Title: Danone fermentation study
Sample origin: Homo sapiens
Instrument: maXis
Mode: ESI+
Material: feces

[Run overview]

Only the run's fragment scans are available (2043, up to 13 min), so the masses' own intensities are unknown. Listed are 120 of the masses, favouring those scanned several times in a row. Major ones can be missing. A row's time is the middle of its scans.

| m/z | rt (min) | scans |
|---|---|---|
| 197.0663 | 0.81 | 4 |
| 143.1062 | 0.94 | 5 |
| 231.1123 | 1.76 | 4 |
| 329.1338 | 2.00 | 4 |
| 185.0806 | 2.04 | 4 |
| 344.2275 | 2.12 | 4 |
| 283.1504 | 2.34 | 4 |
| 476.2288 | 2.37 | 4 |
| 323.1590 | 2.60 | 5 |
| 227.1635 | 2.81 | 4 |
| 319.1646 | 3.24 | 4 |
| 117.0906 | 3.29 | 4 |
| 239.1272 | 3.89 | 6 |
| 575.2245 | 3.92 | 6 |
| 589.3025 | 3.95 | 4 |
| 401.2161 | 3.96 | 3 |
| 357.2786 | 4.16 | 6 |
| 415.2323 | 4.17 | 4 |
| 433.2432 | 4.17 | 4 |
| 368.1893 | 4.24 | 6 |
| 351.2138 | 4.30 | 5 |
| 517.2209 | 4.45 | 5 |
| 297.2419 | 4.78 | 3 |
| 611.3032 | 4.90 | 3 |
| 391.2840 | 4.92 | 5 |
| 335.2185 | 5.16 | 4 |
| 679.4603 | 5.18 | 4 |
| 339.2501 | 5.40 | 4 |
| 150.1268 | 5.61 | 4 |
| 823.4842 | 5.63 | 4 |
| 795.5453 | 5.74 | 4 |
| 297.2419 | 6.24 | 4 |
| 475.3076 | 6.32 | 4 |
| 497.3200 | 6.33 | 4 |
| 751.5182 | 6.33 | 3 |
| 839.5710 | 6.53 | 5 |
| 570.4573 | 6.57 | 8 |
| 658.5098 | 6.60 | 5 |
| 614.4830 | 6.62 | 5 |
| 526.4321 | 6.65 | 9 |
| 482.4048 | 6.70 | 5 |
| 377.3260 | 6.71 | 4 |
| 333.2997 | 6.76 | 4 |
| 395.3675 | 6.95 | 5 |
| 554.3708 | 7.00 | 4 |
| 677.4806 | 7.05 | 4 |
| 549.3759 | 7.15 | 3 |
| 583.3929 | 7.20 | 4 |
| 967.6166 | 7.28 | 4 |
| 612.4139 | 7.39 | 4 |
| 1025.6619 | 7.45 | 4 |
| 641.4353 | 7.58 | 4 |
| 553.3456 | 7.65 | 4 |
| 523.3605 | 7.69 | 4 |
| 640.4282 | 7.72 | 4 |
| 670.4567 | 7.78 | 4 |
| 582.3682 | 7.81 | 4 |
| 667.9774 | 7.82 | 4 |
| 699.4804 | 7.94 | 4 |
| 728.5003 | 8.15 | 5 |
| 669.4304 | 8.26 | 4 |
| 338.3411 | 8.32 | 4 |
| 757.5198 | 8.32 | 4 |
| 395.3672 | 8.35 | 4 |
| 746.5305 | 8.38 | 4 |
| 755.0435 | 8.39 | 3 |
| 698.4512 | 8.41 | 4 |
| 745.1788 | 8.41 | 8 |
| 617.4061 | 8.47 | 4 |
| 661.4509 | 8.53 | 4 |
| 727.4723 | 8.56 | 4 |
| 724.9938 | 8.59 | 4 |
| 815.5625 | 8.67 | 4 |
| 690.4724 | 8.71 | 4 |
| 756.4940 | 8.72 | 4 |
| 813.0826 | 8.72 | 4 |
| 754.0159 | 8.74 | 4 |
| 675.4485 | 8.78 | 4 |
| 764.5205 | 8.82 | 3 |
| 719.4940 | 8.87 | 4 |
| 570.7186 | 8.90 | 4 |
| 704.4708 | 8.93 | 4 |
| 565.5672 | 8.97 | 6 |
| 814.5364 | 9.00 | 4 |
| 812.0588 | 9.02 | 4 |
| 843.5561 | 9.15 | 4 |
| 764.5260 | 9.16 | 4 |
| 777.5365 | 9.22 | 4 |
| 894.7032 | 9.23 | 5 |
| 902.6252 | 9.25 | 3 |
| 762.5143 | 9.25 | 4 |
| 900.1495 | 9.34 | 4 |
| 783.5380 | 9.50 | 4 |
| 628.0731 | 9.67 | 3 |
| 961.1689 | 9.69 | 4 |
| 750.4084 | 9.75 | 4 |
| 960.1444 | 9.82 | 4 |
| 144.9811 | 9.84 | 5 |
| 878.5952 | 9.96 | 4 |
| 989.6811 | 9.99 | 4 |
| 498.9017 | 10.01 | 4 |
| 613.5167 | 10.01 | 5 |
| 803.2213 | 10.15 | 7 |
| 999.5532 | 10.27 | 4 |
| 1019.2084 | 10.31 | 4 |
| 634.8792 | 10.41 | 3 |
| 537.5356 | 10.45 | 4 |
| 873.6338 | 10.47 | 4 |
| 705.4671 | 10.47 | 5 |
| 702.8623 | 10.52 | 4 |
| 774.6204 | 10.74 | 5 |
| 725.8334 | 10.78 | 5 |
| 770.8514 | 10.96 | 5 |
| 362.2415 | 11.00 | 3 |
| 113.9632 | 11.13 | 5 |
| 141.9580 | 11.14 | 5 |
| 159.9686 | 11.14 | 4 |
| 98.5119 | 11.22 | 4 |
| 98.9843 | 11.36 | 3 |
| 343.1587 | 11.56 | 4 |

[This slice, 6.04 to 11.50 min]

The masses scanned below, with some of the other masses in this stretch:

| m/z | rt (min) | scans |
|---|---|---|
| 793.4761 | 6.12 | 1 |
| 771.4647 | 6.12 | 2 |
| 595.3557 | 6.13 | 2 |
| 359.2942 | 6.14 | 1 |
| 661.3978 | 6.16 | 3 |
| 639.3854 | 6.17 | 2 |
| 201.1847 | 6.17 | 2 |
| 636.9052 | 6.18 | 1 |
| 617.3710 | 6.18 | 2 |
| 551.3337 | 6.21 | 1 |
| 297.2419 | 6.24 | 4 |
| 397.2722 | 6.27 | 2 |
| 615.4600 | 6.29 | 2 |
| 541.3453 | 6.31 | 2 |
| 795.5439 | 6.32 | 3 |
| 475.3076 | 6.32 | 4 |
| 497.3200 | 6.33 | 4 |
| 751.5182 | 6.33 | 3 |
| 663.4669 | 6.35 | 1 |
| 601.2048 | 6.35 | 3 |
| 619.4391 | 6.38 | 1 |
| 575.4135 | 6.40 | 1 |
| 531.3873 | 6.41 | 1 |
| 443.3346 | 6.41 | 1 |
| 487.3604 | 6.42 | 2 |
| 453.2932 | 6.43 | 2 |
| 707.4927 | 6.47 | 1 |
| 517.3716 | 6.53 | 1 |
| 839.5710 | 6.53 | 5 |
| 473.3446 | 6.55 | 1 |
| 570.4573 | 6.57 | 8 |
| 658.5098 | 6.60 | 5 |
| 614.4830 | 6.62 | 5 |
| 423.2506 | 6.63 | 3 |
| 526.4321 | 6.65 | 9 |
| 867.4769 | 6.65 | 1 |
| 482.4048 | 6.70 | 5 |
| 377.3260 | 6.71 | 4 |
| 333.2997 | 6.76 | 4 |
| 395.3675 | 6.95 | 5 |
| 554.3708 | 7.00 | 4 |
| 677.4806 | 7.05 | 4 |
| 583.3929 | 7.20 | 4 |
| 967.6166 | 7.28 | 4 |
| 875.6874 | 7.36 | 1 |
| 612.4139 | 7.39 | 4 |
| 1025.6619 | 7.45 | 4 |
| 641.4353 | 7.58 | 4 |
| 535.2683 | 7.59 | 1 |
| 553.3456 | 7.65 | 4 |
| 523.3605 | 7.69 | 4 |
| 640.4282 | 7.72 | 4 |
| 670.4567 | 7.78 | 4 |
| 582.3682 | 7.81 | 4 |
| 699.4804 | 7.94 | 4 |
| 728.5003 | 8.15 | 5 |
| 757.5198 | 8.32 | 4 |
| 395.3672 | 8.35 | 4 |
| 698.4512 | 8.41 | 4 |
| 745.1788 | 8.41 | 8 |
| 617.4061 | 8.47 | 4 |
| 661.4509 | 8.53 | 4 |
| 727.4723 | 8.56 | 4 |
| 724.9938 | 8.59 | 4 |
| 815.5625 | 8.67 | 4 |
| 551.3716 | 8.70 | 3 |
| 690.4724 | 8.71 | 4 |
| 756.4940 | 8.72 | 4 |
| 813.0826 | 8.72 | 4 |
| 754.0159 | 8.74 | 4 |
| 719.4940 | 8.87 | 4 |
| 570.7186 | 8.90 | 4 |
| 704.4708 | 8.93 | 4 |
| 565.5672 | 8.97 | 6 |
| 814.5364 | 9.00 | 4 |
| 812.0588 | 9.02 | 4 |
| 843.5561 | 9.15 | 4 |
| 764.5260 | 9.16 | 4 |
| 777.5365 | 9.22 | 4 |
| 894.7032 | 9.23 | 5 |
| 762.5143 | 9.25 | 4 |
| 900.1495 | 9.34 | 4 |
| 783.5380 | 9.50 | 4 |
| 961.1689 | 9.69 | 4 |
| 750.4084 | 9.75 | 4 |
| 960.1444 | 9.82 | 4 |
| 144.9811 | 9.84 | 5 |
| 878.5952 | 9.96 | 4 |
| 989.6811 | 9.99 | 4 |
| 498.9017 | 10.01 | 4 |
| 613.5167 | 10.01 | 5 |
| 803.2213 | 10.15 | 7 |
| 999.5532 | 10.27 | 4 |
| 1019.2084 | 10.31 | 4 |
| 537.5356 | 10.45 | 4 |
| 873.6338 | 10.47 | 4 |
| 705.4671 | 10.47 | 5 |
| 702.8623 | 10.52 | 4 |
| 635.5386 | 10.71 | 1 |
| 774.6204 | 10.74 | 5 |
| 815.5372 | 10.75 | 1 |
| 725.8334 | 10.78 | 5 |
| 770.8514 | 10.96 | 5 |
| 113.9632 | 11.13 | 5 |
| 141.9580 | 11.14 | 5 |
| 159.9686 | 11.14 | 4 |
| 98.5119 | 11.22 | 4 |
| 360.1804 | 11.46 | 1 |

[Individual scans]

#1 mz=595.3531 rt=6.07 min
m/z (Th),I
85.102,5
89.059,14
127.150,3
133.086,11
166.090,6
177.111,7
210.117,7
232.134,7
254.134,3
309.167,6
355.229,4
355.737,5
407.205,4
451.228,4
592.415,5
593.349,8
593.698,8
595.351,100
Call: Small ions: 133.086 C6H13O3+, 89.059 C4H9O2+. Formula: undetermined. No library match.

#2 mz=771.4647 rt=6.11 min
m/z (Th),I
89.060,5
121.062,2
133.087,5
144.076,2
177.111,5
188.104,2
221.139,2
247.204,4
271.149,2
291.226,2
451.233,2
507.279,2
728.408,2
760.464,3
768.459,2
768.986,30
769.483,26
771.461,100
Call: Small ions: 144.076 C5H10N3O2+, 89.060 C4H9O2+. Formula: undetermined. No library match.

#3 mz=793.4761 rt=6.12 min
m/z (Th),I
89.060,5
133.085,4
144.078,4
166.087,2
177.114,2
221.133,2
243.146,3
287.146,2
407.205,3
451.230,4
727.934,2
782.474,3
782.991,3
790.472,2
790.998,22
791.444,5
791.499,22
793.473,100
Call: Small ions: 166.087 C9H12NO2+, 89.060 C4H9O2+. Formula: undetermined. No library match.

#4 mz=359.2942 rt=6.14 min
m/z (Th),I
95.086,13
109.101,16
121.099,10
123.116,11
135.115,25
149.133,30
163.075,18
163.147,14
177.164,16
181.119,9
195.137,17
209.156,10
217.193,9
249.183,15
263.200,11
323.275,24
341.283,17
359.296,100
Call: [M+H-H2O]+ of C24H40O3; best candidate, uncertain: Lithocholic acid, CC(CCC(=O)O)C1CCC2C3CCC4CC(O)CCC4(C)C3CCC12C. Class: Steroids and steroid derivatives.
Structure candidates for C24H40O3 [M+H-H2O]+, most likely first:
51% Lithocholic acid, CC(CCC(=O)O)C1CCC2C3CCC4CC(O)CCC4(C)C3CCC12C
4% CC(CCC(=O)O)C1CCC2C3CCC4(O)CCCCC4(C)C3CCC12C
4% CC(CCC(=O)O)C1CCC2C3CCC4CCCC(O)C4(C)C3CCC12C
41% something else
Annotated peaks:
359.296 C24H39O2+ (precursor)
341.283 C24H37O+
263.200 C17H27O2+
249.183 C16H25O2+
195.137 C12H19O2+
163.147 C12H19+
163.075 C10H11O2+
149.133 C11H17+
123.116 C9H15+
109.101 C8H13+
95.086 C7H11+

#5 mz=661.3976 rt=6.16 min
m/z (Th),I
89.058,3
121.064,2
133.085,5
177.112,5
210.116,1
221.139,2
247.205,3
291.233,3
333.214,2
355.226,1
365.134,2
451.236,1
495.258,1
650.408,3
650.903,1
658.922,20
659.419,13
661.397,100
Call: Tentative composition C30H61O15+.

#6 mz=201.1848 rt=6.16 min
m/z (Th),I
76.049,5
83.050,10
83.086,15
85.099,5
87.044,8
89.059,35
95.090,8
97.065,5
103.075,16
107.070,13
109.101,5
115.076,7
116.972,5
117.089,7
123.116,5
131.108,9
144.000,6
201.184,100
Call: The ion is C12H25O2+. Class: Fatty Acyls.
Annotated peaks:
201.184 C12H25O2+ (precursor)
123.116 C9H15+
115.076 C6H11O2+
109.101 C8H13+
103.075 C5H11O2+
97.065 C6H9O+
87.044 C4H7O2+
83.086 C6H11+

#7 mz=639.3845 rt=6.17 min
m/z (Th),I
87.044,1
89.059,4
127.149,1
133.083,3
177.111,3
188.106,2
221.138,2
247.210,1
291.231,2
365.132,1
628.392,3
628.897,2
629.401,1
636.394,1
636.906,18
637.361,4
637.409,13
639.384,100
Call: Small ions: 89.059 C4H9O2+, 87.044 C4H7O2+. Formula: undetermined. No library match.

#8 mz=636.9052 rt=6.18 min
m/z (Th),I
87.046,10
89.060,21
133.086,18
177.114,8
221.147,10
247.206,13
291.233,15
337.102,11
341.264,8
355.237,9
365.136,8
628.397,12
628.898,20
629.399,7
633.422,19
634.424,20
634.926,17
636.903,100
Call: Small ions: 133.086 C6H13O3+, 89.060 C4H9O2+. Formula: undetermined. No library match.

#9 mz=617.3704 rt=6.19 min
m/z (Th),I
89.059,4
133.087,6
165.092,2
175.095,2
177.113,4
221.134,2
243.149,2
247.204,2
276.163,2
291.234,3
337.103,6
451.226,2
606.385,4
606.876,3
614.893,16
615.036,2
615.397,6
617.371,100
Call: Small ions: 165.092 C10H13O2+, 89.059 C4H9O2+. Formula: undetermined. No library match.

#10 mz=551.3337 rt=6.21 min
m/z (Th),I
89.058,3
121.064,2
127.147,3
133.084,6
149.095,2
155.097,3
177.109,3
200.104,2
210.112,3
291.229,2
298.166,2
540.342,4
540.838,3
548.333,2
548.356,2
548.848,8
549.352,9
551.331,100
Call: Tentative composition C32H48NaO6+.

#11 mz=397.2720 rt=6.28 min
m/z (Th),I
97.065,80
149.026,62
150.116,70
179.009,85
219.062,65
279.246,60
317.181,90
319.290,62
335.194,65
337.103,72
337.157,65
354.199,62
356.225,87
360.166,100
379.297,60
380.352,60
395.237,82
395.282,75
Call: The ion is C24H38NaO3+. This ion alone may not settle the call.

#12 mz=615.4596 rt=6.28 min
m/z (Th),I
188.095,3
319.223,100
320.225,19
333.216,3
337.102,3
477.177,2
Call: Tentative composition C36H64NaO6+. A better scan would help confirm this.
Annotated peaks:
319.223 C18H32NaO3+

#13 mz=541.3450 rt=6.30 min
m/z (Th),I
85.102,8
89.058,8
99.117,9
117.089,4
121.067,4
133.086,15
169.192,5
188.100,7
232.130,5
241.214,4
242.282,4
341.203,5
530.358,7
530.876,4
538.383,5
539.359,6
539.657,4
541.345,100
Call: Small ions: 133.086 C6H13O3+, 99.117 C7H15+. Formula: undetermined. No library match.

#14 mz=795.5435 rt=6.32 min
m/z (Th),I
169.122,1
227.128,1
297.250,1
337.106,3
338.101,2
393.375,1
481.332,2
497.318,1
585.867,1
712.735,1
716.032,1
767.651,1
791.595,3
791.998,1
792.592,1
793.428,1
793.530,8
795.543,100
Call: Tentative composition C39H80NaO14+. This ion alone may not settle the call.

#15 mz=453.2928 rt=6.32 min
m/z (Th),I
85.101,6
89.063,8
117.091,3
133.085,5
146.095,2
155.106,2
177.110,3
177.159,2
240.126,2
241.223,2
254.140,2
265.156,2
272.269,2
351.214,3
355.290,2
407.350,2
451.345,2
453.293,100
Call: Small ions: 155.106 C9H15O2+, 117.091 C6H13O2+, 85.101 C6H13+. Formula: undetermined. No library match.

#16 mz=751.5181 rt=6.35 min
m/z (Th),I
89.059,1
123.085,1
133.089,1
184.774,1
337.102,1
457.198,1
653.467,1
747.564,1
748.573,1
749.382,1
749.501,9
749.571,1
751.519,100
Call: Tentative composition C37H76NaO13+. This ion alone may not settle the call.

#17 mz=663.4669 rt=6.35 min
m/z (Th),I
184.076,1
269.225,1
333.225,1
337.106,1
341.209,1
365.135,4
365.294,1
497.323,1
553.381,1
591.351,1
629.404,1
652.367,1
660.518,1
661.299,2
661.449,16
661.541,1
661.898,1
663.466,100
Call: Tentative composition C33H68NaO11+. This ion alone may not settle the call.

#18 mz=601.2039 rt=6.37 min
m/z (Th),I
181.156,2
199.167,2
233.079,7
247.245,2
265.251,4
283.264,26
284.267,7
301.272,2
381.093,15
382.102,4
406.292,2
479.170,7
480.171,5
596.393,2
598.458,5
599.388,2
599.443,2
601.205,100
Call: Tentative composition C32H34NaO10+. A better scan would help confirm this.

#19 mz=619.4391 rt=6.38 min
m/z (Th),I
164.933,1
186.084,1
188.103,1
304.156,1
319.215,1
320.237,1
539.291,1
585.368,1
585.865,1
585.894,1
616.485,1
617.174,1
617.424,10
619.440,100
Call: Tentative composition C31H64NaO10+. This ion alone may not settle the call.

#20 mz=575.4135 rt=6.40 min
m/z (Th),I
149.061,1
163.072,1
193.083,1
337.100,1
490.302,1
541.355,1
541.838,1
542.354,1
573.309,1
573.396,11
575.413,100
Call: Tentative composition C29H60NaO9+. This ion alone may not settle the call.

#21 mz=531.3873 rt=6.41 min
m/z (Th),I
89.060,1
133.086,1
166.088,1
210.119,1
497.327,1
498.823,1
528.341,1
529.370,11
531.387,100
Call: Tentative composition C27H56NaO8+. This ion alone may not settle the call.

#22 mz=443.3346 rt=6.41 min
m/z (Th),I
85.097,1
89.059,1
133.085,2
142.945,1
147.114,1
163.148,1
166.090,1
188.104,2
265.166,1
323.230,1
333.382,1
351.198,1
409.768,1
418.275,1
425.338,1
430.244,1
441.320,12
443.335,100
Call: Small ions: 163.148 C12H19+, 89.059 C4H9O2+. Formula: undetermined. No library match.

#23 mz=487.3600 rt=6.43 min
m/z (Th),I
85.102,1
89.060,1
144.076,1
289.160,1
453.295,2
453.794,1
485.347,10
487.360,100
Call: Tentative composition C25H52NaO7+. This ion alone may not settle the call.

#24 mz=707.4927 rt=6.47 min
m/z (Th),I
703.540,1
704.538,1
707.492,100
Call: Tentative composition C35H72NaO12+. This ion alone may not settle the call.

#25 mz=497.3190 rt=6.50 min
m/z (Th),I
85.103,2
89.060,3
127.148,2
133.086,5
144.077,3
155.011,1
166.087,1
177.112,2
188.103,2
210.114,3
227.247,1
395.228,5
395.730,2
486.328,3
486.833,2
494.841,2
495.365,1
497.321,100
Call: Small ions: 133.086 C6H13O3+, 127.148 C9H19+, 89.060 C4H9O2+. Formula: undetermined. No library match.

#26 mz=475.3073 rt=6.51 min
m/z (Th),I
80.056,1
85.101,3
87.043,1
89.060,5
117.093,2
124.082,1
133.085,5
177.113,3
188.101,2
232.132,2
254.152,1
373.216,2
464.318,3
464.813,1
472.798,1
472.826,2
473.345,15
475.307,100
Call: Small ions: 87.043 C4H7O2+, 85.101 C6H13+. Formula: undetermined. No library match.

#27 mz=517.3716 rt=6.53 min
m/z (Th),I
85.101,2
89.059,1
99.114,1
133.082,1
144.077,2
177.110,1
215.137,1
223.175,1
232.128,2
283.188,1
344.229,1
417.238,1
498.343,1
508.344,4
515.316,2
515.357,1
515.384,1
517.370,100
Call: Tentative composition C26H54NaO8+. A better scan would help confirm this.

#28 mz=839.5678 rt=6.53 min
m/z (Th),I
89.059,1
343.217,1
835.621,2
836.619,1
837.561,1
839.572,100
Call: Tentative composition C41H84NaO15+. This ion alone may not settle the call.

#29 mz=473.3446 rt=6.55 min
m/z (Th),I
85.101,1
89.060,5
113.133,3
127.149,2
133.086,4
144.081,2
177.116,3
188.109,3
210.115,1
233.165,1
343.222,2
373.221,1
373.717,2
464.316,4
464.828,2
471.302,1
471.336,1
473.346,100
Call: Tentative composition C24H50NaO7+. A better scan would help confirm this.

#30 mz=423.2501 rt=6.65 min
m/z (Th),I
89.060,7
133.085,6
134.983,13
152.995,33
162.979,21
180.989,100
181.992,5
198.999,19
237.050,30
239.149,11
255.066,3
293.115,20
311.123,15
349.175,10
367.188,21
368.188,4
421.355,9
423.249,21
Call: [M+H]+ of C20H39O7P, probably dibutyl 2-dibutoxyphosphorylbutanedioate, CCCCOC(=O)CC(C(=O)OCCCC)P(=O)(OCCCC)OCCCC.
Structure candidates for C20H39O7P [M+H]+, most likely first:
76% dibutyl 2-dibutoxyphosphorylbutanedioate, CCCCOC(=O)CC(C(=O)OCCCC)P(=O)(OCCCC)OCCCC
24% something else
Annotated peaks:
423.249 C20H40O7P+ (precursor)
367.188 C16H32O7P+
349.175 C16H30O6P+
311.123 C12H24O7P+
293.115 C12H22O6P+
237.050 C8H14O6P+
198.999 C4H8O7P+
180.989 C4H6O6P+
162.979 C4H4O5P+
152.995 C3H6O5P+
134.983 C3H4O4P+
133.085 C6H13O3+
89.060 C4H9O2+

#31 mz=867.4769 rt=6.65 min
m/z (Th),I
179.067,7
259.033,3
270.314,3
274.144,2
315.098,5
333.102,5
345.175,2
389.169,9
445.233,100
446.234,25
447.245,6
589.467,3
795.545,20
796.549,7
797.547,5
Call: Comes out with scan 30, and together they fit one molecule, C20H39O7P, as [M+H]+ there and [2M+Na]+ here. So this ion is probably C40H78NaO14P2+.
Annotated peaks:
179.067 C8H12NaO3+

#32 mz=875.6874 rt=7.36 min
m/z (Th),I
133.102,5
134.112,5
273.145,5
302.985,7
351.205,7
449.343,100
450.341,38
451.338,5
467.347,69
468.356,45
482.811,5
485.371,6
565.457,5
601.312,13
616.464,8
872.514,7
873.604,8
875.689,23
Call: Tentative composition C58H92NaO4+. This ion alone may not settle the call.

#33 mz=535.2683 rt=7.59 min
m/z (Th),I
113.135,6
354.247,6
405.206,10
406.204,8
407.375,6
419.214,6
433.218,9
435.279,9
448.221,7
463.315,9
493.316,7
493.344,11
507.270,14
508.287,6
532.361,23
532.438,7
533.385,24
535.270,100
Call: Mass differences fit CO to 507.270. Formula: undetermined. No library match.

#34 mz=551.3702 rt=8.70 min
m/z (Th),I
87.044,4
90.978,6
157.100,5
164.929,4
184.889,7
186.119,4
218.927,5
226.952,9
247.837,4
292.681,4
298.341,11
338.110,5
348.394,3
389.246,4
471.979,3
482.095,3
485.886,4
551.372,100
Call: Small ions: 157.100 C12H13+, 87.044 C4H7O2+. Formula: undetermined. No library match.

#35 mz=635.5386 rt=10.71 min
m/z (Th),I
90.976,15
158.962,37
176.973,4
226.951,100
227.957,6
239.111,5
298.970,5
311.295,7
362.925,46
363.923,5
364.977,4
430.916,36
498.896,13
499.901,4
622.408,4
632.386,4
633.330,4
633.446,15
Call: Reads as inorganic or metal-containing ion.

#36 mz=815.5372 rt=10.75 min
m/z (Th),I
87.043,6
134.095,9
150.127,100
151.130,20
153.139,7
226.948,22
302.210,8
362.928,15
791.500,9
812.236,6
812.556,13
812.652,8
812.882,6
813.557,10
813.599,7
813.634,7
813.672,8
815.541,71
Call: Small ions: 153.139 C9H17N2+, 150.127 C10H16N+, 134.095 C9H12N+, 87.043 C4H7O2+. Formula: undetermined. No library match.

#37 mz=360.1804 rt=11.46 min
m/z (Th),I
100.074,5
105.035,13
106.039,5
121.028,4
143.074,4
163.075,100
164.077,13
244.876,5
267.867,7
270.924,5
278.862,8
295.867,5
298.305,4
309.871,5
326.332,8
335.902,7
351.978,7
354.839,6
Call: The ion is C20H26NO5+.
Annotated peaks:
163.075 C10H11O2+

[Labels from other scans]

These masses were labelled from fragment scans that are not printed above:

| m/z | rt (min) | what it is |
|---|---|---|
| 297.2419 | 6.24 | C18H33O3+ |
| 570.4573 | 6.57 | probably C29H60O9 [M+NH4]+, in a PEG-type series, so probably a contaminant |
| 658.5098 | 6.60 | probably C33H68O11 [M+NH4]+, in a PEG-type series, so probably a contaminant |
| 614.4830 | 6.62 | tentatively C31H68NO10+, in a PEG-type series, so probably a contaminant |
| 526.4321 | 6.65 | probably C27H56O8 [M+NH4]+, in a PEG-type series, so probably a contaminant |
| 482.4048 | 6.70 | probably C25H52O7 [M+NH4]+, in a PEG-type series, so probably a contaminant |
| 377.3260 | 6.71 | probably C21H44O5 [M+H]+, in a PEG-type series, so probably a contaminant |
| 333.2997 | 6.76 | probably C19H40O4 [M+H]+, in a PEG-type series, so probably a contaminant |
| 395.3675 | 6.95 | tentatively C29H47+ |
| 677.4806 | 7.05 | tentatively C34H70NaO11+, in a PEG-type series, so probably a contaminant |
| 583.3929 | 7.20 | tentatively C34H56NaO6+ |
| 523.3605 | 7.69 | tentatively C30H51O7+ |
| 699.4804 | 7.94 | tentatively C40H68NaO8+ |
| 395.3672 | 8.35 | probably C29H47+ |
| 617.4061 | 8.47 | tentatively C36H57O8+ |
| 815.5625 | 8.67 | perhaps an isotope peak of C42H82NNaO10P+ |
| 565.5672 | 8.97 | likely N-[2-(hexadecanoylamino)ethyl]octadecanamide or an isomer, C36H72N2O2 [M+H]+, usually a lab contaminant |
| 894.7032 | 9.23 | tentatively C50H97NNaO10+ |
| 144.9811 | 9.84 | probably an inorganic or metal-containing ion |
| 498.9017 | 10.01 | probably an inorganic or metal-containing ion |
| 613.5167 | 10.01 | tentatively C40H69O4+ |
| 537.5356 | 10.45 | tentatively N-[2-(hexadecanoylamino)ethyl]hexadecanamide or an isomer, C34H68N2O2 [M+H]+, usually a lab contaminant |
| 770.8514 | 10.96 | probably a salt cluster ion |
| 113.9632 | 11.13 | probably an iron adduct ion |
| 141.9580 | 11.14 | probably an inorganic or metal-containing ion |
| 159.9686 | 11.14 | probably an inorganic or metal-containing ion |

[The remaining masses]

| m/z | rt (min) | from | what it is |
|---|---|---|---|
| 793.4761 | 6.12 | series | probably an ethoxylated polymer, in a series with steps of C2H4O |
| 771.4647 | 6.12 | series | probably an ethoxylated polymer, in a series with steps of C2H4O |
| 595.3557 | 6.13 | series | probably an ethoxylated polymer, in a series with steps of C2H4O |
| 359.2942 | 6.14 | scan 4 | tentatively Lithocholic acid, C24H40O3 [M+H-H2O]+ |
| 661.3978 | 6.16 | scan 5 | tentatively C30H61O15+, in a PEG-type series, so probably a contaminant |
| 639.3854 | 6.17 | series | probably an ethoxylated polymer, in a series with steps of C2H4O |
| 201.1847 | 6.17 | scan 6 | C12H25O2+ |
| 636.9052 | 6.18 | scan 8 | unknown |
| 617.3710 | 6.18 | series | probably an ethoxylated polymer, in a series with steps of C2H4O |
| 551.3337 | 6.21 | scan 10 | tentatively C32H48NaO6+ |
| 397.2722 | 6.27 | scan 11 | probably C24H38NaO3+ |
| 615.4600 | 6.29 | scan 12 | tentatively C36H64NaO6+ |
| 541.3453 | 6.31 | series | probably an ethoxylated polymer, in a series with steps of C2H4O |
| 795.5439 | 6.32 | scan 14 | tentatively C39H80NaO14+, in a PEG-type series, so probably a contaminant |
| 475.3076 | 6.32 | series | probably an ethoxylated polymer, in a series with steps of C2H4O |
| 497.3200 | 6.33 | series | probably an ethoxylated polymer, in a series with steps of C2H4O |
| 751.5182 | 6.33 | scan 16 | tentatively C37H76NaO13+, in a PEG-type series, so probably a contaminant |
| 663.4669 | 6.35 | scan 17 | tentatively C33H68NaO11+, in a PEG-type series, so probably a contaminant |
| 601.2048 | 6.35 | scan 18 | tentatively C32H34NaO10+ |
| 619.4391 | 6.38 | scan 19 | tentatively C31H64NaO10+, in a PEG-type series, so probably a contaminant |
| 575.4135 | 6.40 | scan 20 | tentatively C29H60NaO9+, in a PEG-type series, so probably a contaminant |
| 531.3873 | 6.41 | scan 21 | tentatively C27H56NaO8+, in a PEG-type series, so probably a contaminant |
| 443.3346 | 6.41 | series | probably an ethoxylated polymer, in a series with steps of C2H4O |
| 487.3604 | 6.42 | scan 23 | tentatively C25H52NaO7+, in a PEG-type series, so probably a contaminant |
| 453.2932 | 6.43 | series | probably an ethoxylated polymer, in a series with steps of C2H4O |
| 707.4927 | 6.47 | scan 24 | tentatively C35H72NaO12+, in a PEG-type series, so probably a contaminant |
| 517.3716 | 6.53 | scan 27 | tentatively C26H54NaO8+ |
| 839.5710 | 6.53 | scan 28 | tentatively C41H84NaO15+, in a PEG-type series, so probably a contaminant |
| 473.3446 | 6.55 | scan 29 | tentatively C24H50NaO7+ |
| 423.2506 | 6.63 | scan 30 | likely dibutyl 2-dibutoxyphosphorylbutanedioate, C20H39O7P [M+H]+, usually a lab contaminant |
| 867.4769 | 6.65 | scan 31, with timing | probably [2M+Na]+ of the molecule that gives 423.2506 (likely dibutyl 2-dibutoxyphosphorylbutanedioate), usually a lab contaminant |
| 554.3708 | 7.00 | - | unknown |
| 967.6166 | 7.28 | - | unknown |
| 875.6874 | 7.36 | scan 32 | tentatively C58H92NaO4+ |
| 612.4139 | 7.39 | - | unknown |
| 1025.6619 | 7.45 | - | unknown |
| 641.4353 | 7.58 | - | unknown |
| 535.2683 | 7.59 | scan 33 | unknown |
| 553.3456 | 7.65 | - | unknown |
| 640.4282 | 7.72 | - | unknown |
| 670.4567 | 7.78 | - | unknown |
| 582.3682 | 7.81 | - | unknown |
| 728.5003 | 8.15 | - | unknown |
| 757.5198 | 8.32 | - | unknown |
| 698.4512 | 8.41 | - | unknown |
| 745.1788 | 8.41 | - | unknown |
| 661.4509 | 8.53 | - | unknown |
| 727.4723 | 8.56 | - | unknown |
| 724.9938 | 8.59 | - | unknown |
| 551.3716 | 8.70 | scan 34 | unknown |
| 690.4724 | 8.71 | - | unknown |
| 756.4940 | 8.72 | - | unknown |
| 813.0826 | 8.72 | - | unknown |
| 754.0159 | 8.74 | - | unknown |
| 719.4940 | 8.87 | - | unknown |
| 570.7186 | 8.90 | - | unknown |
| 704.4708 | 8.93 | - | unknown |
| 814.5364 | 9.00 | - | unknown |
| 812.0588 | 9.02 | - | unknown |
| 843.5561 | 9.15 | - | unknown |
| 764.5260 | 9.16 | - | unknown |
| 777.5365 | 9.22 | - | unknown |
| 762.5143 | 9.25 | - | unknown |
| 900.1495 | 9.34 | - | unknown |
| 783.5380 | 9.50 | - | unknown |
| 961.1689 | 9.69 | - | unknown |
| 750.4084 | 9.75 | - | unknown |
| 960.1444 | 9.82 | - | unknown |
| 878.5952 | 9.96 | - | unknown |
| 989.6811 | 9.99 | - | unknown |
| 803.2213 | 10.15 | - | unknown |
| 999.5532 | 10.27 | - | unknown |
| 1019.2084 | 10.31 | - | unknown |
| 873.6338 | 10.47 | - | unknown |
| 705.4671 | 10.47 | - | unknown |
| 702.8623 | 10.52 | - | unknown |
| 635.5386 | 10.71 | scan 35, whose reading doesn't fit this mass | unknown |
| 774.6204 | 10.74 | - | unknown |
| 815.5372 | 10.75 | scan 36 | unknown |
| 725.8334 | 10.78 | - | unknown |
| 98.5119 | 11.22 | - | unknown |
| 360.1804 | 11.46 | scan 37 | C20H26NO5+ |

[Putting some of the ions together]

- At 6.63 min, 2 masses probably come from one molecule, likely dibutyl 2-dibutoxyphosphorylbutanedioate (C20H39O7P), usually a lab contaminant: 423.2506 [M+H]+ and 867.4769 [2M+Na]+.